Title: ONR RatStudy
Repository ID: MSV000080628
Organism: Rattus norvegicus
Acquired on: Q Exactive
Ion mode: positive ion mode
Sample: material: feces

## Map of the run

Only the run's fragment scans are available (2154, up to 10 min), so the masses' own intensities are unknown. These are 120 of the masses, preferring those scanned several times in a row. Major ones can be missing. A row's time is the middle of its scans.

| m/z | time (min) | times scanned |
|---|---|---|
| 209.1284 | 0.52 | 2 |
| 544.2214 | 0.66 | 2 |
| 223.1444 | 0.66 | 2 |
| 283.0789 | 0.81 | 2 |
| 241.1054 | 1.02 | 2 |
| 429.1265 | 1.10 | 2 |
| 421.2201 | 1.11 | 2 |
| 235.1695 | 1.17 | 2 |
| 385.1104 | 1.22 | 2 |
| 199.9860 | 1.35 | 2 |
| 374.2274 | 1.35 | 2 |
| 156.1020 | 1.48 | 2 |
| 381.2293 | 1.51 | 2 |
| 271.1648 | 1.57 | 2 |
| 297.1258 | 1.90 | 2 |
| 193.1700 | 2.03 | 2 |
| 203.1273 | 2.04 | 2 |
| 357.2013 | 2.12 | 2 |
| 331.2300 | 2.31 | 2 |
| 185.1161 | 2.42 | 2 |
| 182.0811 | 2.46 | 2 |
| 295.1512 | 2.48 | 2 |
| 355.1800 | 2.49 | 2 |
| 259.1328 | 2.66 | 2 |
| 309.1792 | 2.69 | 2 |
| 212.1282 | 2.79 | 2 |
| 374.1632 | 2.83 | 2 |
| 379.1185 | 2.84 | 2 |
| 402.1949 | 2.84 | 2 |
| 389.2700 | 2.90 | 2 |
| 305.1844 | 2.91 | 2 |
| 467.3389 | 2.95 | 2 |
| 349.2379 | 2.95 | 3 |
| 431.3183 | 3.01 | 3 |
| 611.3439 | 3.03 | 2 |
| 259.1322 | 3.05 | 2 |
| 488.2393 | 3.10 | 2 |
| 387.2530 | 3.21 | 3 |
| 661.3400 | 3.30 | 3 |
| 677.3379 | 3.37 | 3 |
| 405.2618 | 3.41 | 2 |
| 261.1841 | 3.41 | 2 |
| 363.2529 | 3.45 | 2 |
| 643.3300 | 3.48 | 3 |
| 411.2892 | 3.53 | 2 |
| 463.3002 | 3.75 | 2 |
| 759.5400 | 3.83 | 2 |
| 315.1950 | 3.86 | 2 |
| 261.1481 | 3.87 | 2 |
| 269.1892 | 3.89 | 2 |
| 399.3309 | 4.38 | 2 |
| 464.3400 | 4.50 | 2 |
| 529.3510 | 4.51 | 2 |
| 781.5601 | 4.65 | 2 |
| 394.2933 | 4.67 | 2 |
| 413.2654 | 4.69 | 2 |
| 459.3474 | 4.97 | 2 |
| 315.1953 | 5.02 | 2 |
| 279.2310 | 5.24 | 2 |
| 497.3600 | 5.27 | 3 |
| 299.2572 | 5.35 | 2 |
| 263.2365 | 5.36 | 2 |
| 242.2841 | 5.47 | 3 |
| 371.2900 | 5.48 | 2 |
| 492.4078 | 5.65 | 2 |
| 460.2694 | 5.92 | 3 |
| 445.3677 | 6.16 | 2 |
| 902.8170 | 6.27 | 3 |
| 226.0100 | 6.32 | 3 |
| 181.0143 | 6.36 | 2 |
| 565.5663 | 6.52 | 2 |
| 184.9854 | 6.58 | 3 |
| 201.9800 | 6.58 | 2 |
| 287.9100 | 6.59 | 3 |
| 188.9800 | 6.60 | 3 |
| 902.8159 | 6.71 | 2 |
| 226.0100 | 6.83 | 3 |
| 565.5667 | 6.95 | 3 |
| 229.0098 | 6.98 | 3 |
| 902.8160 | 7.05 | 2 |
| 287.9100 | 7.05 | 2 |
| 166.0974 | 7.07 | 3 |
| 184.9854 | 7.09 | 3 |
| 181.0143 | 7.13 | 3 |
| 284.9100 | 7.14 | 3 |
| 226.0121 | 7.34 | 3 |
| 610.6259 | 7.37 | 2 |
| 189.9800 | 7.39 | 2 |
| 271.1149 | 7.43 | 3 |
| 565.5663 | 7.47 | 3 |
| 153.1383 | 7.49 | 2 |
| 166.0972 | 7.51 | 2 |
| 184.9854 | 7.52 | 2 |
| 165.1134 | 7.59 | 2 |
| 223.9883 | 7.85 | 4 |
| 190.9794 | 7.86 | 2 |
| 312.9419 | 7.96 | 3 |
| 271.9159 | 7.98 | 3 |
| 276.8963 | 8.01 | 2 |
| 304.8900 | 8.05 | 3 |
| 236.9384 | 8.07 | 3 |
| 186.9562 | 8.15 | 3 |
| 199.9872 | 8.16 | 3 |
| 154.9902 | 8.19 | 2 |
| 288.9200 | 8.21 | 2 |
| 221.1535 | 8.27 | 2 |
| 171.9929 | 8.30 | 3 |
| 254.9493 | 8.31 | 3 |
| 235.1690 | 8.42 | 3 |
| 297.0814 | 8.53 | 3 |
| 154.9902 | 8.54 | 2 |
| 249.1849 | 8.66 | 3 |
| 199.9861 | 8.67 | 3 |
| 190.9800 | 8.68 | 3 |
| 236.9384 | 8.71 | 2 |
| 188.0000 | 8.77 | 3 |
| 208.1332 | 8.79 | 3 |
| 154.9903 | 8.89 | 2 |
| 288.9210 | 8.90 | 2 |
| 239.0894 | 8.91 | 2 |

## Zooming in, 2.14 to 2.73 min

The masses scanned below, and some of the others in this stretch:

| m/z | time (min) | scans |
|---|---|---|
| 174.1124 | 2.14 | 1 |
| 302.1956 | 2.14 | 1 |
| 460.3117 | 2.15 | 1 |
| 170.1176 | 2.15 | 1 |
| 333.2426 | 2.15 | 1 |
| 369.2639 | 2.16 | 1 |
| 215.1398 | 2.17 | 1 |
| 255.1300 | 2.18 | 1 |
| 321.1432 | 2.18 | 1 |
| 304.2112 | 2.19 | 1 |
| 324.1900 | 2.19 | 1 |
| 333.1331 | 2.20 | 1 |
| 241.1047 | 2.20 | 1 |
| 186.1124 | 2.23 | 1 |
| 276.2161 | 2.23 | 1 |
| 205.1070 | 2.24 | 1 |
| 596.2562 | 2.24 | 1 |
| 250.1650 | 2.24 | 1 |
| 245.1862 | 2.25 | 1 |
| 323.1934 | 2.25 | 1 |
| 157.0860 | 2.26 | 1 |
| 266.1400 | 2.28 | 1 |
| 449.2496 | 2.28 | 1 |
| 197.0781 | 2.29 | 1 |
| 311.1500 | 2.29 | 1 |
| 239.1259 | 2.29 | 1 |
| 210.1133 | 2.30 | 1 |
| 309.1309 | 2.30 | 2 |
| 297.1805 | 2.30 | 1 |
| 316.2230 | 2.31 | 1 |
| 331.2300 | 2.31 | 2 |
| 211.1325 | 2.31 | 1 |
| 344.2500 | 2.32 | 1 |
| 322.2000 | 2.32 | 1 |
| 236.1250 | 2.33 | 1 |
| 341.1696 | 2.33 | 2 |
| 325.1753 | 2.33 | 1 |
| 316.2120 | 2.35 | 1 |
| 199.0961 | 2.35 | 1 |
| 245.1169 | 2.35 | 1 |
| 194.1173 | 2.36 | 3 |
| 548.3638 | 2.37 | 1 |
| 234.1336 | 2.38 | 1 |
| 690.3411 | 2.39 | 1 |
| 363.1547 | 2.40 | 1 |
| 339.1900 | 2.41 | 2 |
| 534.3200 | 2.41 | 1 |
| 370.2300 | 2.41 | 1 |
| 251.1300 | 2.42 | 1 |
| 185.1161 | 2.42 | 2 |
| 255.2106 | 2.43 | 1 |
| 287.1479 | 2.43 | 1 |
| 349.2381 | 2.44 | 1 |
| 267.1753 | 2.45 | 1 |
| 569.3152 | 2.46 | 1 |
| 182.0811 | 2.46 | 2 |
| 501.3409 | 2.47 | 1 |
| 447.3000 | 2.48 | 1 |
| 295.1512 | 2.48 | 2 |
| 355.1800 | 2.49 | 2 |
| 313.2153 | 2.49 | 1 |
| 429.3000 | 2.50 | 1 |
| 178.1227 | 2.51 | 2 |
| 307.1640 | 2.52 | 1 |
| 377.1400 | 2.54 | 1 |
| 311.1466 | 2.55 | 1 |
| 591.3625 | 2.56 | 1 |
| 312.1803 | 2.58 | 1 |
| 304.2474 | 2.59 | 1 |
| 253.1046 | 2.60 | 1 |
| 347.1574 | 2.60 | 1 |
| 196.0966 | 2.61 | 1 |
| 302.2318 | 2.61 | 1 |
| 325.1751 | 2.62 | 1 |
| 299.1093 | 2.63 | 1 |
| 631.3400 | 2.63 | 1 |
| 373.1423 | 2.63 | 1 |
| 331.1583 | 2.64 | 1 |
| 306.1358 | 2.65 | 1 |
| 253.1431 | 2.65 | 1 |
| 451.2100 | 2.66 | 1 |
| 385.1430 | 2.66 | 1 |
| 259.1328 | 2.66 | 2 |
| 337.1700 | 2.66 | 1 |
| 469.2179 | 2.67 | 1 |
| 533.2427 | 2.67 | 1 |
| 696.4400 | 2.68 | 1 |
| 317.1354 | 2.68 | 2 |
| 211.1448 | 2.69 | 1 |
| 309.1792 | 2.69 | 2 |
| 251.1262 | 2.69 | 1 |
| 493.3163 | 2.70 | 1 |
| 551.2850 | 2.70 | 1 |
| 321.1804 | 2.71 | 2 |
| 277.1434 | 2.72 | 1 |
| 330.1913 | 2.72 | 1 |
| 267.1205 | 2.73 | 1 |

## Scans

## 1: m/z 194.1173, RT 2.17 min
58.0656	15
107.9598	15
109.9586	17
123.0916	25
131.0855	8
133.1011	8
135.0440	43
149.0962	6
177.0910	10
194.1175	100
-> Ion C11H16NO2+, likely [M+H]+ of C11H15NO2; structure open.
Peak assignments:
58.0656 = C3H8N+
131.0855 = C10H11+
135.0440 = C8H7O2+
149.0962 = C10H13O+
177.0910 = C11H13O2+
194.1175 = C11H16NO2+ (precursor)
Chance of each structure for C11H15NO2 [M+H]+:
15% 1,3-Benzodioxolylbutanamine, CCC(N)Cc1ccc2c(c1)OCO2
85% none of these

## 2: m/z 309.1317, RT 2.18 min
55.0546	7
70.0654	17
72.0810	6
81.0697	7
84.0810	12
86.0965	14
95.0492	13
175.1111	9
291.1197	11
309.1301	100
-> Low-mass fragments fit 86.0965 C5H12N+, 84.0810 C5H10N+, 81.0697 C6H9+, 72.0810 C4H10N+, 70.0654 C4H8N+, 55.0546 C4H7+. Often a marker: 86.0965 (leucine or isoleucine immonium), 84.0810 (lysine or pipecolate immonium), 70.0654 (proline immonium); isomers are possible. No confident formula. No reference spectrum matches.

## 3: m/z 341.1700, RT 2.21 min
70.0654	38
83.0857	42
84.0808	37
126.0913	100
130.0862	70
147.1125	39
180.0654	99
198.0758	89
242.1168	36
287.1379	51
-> Precursor loses 3 H2O to 287.1379. Low-mass fragments fit 147.1125 C6H15N2O2+, 84.0808 C5H10N+, 83.0857 C6H11+, 70.0654 C4H8N+. Often a marker: 84.0808 (lysine or pipecolate immonium), 70.0654 (proline immonium); isomers are possible. Tentative formulas, best first: C16H25N2O6+ 0.43. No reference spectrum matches.

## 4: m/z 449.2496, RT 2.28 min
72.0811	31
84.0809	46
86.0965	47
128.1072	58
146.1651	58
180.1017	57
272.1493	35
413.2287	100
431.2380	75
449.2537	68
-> Precursor loses H2O to 431.2380, 2 H2O to 413.2287. Tentative formulas, best first: C20H37N2O9+ 0.75; C21H33N6O5+ 0.25. Top candidate: [M+H]+ of C20H36N2O9. If C20H37N2O9+: assigned product ions: 431.2380 C20H35N2O8+, 413.2287 C20H33N2O7+, 272.1493 C13H22NO5+, 180.1017 C10H14NO2+, 128.1072 C7H14NO+, 86.0965 C5H12N+, 84.0809 C5H10N+, 72.0811 C4H10N+. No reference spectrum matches.

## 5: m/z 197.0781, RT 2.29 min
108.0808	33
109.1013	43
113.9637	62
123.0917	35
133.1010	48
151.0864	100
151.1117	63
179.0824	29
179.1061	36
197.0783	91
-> Ion C8H14NaO4+, likely [M+Na]+ of C8H14O4; structure open. Much of the strong signal is not assigned to this ion.

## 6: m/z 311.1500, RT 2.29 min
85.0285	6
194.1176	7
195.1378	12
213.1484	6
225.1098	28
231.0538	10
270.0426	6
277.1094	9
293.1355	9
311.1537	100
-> Low-mass fragments fit 85.0285 C4H5O2+. No confident formula. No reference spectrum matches.

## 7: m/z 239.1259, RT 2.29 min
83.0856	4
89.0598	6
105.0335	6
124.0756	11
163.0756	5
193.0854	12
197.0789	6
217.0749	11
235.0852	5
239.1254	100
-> Precursor loses C3H6 to 197.0789. Low-mass fragments fit 89.0598 C4H9O2+, 83.0856 C6H11+. Often a marker: 89.0598 (polyethylene glycol unit); isomers are possible. No confident formula. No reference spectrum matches.

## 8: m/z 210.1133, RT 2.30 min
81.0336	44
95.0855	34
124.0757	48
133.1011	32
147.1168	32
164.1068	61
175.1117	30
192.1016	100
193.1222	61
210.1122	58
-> Ion formula probably C11H16NO3+.
Peak assignments:
81.0336 = C5H5O+
95.0855 = C7H11+
124.0757 = C7H10NO+
164.1068 = C10H14NO+
192.1016 = C11H14NO2+
210.1122 = C11H16NO3+ (precursor)
Chance of each structure for C11H15NO3 [M+H]+:
22% CN1C(=O)C2(C)C3CCC(O3)C2(C)C1=O
78% none of these

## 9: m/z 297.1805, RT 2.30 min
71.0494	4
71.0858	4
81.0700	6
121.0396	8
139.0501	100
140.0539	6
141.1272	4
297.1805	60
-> Ion formula probably C15H25N2O4+. Another ion of the same compound would help confirm this.
Peak assignments:
81.0700 = C6H9+
121.0396 = C6H5N2O+
139.0501 = C6H7N2O2+
297.1805 = C15H25N2O4+ (precursor)

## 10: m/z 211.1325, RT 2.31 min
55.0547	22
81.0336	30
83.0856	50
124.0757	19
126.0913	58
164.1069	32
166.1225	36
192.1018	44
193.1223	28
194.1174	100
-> Ion C12H19O3+, likely [M+H]+ of C12H18O3; structure open.

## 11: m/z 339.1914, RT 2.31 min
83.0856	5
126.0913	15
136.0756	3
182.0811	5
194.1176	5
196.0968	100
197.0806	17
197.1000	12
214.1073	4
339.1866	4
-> Ion formula probably C17H27N2O5+. This scan alone may not settle the call.
Peak assignments:
83.0856 = C6H11+
126.0913 = C7H12NO+
182.0811 = C9H12NO3+
194.1176 = C11H16NO2+
196.0968 = C10H14NO3+
197.0806 = C10H13O4+

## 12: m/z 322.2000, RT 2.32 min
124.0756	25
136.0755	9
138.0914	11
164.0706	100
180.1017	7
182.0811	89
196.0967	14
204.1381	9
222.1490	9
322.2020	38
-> Composition C18H28NO4+; not identified further.
Peak assignments:
124.0756 = C7H10NO+
136.0755 = C8H10NO+
138.0914 = C8H12NO+
164.0706 = C9H10NO2+
180.1017 = C10H14NO2+
182.0811 = C9H12NO3+
196.0967 = C10H14NO3+
204.1381 = C13H18NO+
222.1490 = C13H20NO2+
322.2020 = C18H28NO4+ (precursor)

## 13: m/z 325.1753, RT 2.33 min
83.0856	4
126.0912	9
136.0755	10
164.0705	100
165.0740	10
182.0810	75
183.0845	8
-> Ion formula probably C16H25N2O5+. The call may need more than this one scan.
Peak assignments:
83.0856 = C6H11+
126.0912 = C7H12NO+
136.0755 = C8H10NO+
164.0705 = C9H10NO2+
182.0810 = C9H12NO3+

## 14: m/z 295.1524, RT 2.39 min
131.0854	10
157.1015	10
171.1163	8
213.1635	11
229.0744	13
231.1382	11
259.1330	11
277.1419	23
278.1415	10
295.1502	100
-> Precursor loses H2O to 277.1419. Low-mass fragments fit 171.1163 C13H15+, 157.1015 C12H13+, 131.0854 C10H11+. No confident formula. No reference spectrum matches.

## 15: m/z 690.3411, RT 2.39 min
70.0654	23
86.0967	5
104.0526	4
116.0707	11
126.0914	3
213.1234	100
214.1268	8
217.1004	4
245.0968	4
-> Composition C30H52N5O11S+; not identified further.
Peak assignments:
70.0654 = C4H8N+
86.0967 = C5H12N+
104.0526 = C4H10NS+
116.0707 = C5H10NO2+
213.1234 = C10H17N2O3+

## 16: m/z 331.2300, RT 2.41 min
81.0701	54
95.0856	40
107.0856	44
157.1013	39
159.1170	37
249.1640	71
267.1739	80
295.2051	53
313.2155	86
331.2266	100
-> Low-mass fragments fit 107.0856 C8H11+, 95.0856 C7H11+, 81.0701 C6H9+. No confident formula. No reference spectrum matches.

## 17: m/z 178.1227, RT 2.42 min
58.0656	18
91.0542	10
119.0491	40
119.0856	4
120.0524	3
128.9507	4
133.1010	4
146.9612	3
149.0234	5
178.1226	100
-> Tentatively trimethyl(phenacyl)azanium, C[N+](C)(C)CC(=O)c1ccccc1 (C11H16NO, [M]+).
Peak assignments:
58.0656 = C3H8N+
91.0542 = C7H7+
119.0491 = C8H7O+
119.0856 = C9H11+
178.1226 = C11H16NO+ (precursor)
Chance of each structure for C11H16NO [M]+:
61% trimethyl(phenacyl)azanium, C[N+](C)(C)CC(=O)c1ccccc1
39% none of these

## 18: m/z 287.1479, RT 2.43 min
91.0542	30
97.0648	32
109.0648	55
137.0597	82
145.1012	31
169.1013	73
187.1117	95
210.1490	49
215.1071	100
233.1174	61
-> Ion C14H23O6+, likely [M+H]+ of C14H22O6; structure open.
Peak assignments:
91.0542 = C7H7+
97.0648 = C6H9O+
109.0648 = C7H9O+
137.0597 = C8H9O2+
145.1012 = C11H13+
169.1013 = C13H13+
187.1117 = C13H15O+
215.1071 = C14H15O2+
233.1174 = C14H17O3+

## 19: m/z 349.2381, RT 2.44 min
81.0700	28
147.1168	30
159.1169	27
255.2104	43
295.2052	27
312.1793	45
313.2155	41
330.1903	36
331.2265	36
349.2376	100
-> Precursor loses H2O to 331.2265, 3 H2O to 295.2052. Low-mass fragments fit 159.1169 C12H15+, 147.1168 C11H15+, 81.0700 C6H9+. No confident formula. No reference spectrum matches.

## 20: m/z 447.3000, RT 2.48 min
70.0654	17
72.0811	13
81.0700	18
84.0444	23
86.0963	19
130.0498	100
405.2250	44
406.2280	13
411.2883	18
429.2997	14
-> Low-mass fragments fit 130.0498 C5H8NO3+, 86.0963 C5H12N+, 84.0444 C4H6NO+, 81.0700 C6H9+, 72.0811 C4H10N+, 70.0654 C4H8N+. Often a marker: 86.0963 (leucine or isoleucine immonium), 84.0444 (glutamate or glutamine fragment), 70.0654 (proline immonium); isomers are possible. No confident formula. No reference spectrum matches.

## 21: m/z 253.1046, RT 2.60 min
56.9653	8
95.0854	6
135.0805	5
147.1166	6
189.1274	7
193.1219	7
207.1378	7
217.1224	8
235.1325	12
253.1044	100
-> Low-mass fragments fit 95.0854 C7H11+. No confident formula. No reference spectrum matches.

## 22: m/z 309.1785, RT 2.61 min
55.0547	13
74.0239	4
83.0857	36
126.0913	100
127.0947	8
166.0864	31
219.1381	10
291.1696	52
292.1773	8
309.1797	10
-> Ion formula probably C14H26N2NaO4+. The call may need more than this one scan.
Peak assignments:
55.0547 = C4H7+
74.0239 = C2H4NO2+
83.0857 = C6H11+
126.0913 = C7H12NO+
166.0864 = C9H12NO2+
219.1381 = C14H19O2+
291.1696 = C14H24N2NaO3+
309.1797 = C14H26N2NaO4+ (precursor)

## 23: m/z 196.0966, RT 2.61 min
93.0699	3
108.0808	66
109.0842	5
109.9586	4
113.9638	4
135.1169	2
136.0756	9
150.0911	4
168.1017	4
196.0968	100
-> Ion formula probably C10H14NO3+.
Peak assignments:
93.0699 = C7H9+
108.0808 = C7H10N+
136.0756 = C8H10NO+
150.0911 = C9H12NO+
168.1017 = C9H14NO2+
196.0968 = C10H14NO3+ (precursor)
Chance of each structure for C10H13NO3 [M+H]+:
13% 3-(5-formyl-2,4-dimethyl-1H-pyrrol-3-yl)propanoic acid, Cc1[nH]c(C=O)c(C)c1CCC(=O)O
87% none of these

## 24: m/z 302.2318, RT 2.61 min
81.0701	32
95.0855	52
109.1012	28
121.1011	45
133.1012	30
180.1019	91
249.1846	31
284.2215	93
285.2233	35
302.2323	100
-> Ion formula probably C16H32NO4+.
Peak assignments:
81.0701 = C6H9+
95.0855 = C7H11+
109.1012 = C8H13+
249.1846 = C16H25O2+
284.2215 = C16H30NO3+
302.2323 = C16H32NO4+ (precursor)

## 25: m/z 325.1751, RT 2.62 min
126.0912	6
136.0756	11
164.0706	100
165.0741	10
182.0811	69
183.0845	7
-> Ion formula probably C19H26NaO3+. Another ion of the same compound would help confirm this. Much of the strong signal is not assigned to this ion.

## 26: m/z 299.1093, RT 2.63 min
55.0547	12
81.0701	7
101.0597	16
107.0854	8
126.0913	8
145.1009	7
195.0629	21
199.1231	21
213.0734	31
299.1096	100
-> Low-mass fragments fit 145.1009 C11H13+, 107.0854 C8H11+, 81.0701 C6H9+, 55.0547 C4H7+. No confident formula. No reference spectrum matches.

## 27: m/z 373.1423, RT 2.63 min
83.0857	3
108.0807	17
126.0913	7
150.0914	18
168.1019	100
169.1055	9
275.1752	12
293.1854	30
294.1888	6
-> Precursor loses SO3 to 293.1854. Low-mass fragments fit 108.0807 C7H10N+. Tentative formulas, best first: C16H25N2O6S+ 0.34. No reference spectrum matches.

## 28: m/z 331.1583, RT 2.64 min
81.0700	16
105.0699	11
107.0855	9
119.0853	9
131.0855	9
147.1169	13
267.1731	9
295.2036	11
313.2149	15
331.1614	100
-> Low-mass fragments fit 147.1169 C11H15+, 131.0855 C10H11+, 119.0853 C9H11+, 107.0855 C8H11+, 105.0699 C8H9+, 81.0700 C6H9+. No confident formula. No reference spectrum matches.

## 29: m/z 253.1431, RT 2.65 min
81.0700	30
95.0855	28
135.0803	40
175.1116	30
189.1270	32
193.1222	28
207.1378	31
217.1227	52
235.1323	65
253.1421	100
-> Ion C14H21O4+, likely [M+H]+ of C14H20O4; structure open.
Peak assignments:
81.0700 = C6H9+
95.0855 = C7H11+
135.0803 = C9H11O+
175.1116 = C12H15O+
189.1270 = C13H17O+
193.1222 = C12H17O2+
207.1378 = C13H19O2+
217.1227 = C14H17O2+
235.1323 = C14H19O3+
253.1421 = C14H21O4+ (precursor)

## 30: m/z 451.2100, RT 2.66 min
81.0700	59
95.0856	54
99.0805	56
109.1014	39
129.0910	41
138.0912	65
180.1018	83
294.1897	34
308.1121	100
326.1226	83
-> Ion formula probably C22H31N2O8+. Another ion of the same compound would help confirm this.
Peak assignments:
81.0700 = C6H9+
95.0856 = C7H11+
99.0805 = C6H11O+
109.1014 = C8H13+
129.0910 = C7H13O2+
138.0912 = C8H12NO+
180.1018 = C10H14NO2+
308.1121 = C15H18NO6+
326.1226 = C15H20NO7+

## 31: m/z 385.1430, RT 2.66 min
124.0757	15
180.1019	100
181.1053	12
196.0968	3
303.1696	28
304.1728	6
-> Tentative formulas, best first: C17H25N2O6S+ 0.45. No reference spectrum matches.

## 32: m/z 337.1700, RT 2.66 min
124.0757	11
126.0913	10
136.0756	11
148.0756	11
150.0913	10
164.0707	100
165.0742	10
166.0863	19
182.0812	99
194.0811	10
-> Tentative formulas, best first: C12H25N4O7+ 0.11. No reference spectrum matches.

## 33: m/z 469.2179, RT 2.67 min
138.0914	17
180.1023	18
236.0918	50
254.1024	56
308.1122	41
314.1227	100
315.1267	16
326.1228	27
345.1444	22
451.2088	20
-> Ion C22H33N2O9+, likely [M+H]+ of C22H32N2O9; structure open.
Peak assignments:
138.0914 = C8H12NO+
180.1023 = C10H14NO2+
236.0918 = C12H14NO4+
254.1024 = C12H16NO5+
308.1122 = C15H18NO6+
314.1227 = C14H20NO7+
326.1228 = C15H20NO7+
451.2088 = C22H31N2O8+

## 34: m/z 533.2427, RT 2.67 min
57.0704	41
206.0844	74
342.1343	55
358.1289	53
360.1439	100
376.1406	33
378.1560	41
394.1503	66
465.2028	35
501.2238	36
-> Low-mass fragments fit 57.0704 C4H9+. No confident formula. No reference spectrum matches.

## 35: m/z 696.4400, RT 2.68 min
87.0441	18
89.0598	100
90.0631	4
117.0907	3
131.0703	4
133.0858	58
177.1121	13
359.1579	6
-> [M+NH4]+ of C30H62O16, probably HO-PEG15-OH, OCCOCCOCCOCCOCCOCCOCCOCCOCCOCCOCCOCCOCCOCCOCCO.
Peak assignments:
87.0441 = C4H7O2+
89.0598 = C4H9O2+
177.1121 = C8H17O4+
Chance of each structure for C30H62O16 [M+NH4]+:
89% HO-PEG15-OH, OCCOCCOCCOCCOCCOCCOCCOCCOCCOCCOCCOCCOCCOCCOCCO
11% none of these

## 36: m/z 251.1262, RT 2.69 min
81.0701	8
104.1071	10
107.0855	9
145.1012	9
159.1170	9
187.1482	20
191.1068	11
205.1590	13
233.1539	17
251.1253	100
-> Low-mass fragments fit 159.1170 C12H15+, 145.1012 C11H13+, 107.0855 C8H11+, 104.1071 C5H14NO+, 81.0701 C6H9+. Often a marker: 104.1071 (choline); isomers are possible. No confident formula. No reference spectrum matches.

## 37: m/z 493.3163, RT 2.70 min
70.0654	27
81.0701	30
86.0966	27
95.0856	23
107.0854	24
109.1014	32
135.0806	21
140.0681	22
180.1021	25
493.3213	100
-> Low-mass fragments fit 135.0806 C9H11O+, 109.1014 C8H13+, 107.0854 C8H11+, 95.0856 C7H11+, 86.0966 C5H12N+, 81.0701 C6H9+, 70.0654 C4H8N+. Often a marker: 86.0966 (leucine or isoleucine immonium), 70.0654 (proline immonium); isomers are possible. Tentative formulas, best first: C29H41N4O3+ 0.26. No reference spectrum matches.

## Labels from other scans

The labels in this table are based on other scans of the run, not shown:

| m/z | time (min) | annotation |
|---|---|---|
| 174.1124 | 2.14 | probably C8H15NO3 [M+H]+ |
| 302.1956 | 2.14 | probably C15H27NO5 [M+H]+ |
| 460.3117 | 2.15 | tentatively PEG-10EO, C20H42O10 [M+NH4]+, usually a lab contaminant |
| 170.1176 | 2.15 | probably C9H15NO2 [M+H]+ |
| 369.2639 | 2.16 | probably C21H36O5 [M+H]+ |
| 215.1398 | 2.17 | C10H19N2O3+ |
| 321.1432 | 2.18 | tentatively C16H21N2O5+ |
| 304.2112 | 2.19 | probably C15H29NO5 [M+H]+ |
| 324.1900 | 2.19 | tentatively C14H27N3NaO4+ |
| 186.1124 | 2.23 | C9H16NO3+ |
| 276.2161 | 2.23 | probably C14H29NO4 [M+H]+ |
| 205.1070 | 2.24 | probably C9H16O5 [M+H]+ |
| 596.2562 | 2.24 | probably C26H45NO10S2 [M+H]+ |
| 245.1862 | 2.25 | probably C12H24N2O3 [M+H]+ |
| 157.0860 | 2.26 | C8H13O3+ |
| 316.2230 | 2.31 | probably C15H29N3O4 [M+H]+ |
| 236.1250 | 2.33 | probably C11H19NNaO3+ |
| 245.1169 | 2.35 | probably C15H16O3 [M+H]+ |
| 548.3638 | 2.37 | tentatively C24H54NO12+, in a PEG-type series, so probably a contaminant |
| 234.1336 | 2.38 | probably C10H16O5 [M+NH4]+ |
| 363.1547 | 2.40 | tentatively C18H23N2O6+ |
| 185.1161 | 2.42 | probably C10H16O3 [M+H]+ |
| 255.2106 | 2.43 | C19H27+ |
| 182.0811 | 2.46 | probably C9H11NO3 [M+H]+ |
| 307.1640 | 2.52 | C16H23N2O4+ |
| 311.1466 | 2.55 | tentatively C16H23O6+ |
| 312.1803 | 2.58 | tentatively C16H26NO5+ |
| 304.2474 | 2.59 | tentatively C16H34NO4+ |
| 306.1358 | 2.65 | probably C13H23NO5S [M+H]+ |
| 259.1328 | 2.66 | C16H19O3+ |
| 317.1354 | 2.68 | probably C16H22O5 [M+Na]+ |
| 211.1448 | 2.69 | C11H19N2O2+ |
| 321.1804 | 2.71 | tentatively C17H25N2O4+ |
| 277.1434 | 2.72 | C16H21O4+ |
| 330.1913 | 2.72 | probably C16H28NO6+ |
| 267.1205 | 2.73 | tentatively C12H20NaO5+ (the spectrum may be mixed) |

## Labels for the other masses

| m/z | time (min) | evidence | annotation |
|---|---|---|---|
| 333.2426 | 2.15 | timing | probably [M+H-2H2O]+ of the molecule that gives 369.2639 (C21H36O5) |
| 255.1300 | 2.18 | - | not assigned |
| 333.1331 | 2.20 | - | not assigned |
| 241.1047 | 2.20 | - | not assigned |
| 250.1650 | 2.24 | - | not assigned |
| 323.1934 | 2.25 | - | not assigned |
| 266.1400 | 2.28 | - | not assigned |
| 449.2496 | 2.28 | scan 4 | not assigned |
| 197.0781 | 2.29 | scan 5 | probably C8H14O4 [M+Na]+ (the spectrum may be mixed) |
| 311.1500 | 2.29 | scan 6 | not assigned |
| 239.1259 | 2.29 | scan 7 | not assigned |
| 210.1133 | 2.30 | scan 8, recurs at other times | tentatively C11H16NO3+ (perhaps background, or a peak's tail) |
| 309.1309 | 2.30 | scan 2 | not assigned |
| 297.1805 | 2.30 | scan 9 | tentatively C15H25N2O4+ |
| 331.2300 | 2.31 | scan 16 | not assigned |
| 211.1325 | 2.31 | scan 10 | probably C12H18O3 [M+H]+ |
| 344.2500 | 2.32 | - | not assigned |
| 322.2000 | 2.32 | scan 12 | C18H28NO4+ |
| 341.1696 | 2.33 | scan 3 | not assigned |
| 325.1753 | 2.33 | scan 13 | tentatively C16H25N2O5+ |
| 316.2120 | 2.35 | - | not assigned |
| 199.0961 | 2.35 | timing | probably [M+H-H2O]+ of the molecule that gives 234.1336 (C10H16O5) |
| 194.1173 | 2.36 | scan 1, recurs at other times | probably C11H15NO2 [M+H]+ (perhaps background, or a peak's tail) |
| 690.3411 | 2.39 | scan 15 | C30H52N5O11S+ |
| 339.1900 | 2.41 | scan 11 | tentatively C17H27N2O5+ |
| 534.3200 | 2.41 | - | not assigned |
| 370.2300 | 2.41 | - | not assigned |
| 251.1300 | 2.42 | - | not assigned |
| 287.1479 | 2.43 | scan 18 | probably C14H22O6 [M+H]+ |
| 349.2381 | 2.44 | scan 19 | not assigned |
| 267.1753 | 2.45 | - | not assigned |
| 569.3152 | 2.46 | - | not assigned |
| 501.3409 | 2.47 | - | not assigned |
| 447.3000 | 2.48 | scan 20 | not assigned |
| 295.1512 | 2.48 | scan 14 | not assigned |
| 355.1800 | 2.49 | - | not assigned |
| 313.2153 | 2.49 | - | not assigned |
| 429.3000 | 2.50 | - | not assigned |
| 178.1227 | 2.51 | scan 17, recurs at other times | tentatively trimethyl(phenacyl)azanium, C11H16NO [M]+ (perhaps background, or a peak's tail) |
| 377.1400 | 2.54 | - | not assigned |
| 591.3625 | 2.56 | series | likely a PEG-type polymer or detergent, in a series with steps of C2H4O |
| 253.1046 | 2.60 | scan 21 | not assigned |
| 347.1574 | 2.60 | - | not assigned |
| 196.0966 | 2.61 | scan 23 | tentatively C10H14NO3+ |
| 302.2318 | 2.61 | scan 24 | tentatively C16H32NO4+ |
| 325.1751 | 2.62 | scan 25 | tentatively C19H26NaO3+ (the spectrum may be mixed) |
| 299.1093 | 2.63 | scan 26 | not assigned |
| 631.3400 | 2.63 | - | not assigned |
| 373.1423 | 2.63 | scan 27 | not assigned |
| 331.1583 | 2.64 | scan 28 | not assigned |
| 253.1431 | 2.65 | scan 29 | probably C14H20O4 [M+H]+ |
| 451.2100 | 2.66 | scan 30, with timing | probably [M+H-H2O]+ of the molecule that gives 469.2179 (C22H32N2O9) |
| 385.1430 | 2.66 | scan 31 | not assigned |
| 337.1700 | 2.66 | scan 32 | not assigned |
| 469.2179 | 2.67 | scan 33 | probably C22H32N2O9 [M+H]+ |
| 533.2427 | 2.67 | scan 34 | not assigned |
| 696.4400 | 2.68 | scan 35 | likely HO-PEG15-OH, C30H62O16 [M+NH4]+, usually a lab contaminant |
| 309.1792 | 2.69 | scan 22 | tentatively C14H26N2NaO4+ |
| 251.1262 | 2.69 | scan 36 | not assigned |
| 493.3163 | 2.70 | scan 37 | not assigned |
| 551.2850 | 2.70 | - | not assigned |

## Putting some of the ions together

- At 2.16 min, 2 masses probably come from one molecule, C21H36O5: 369.2639 [M+H]+ and 333.2426 [M+H-2H2O]+.
- At 2.38 min, 2 masses probably come from one molecule, C10H16O5: 234.1336 [M+NH4]+ and 199.0961 [M+H-H2O]+.
- At 2.67 min, 2 masses probably come from one molecule, C22H32N2O9: 469.2179 [M+H]+ and 451.2100 [M+H-H2O]+.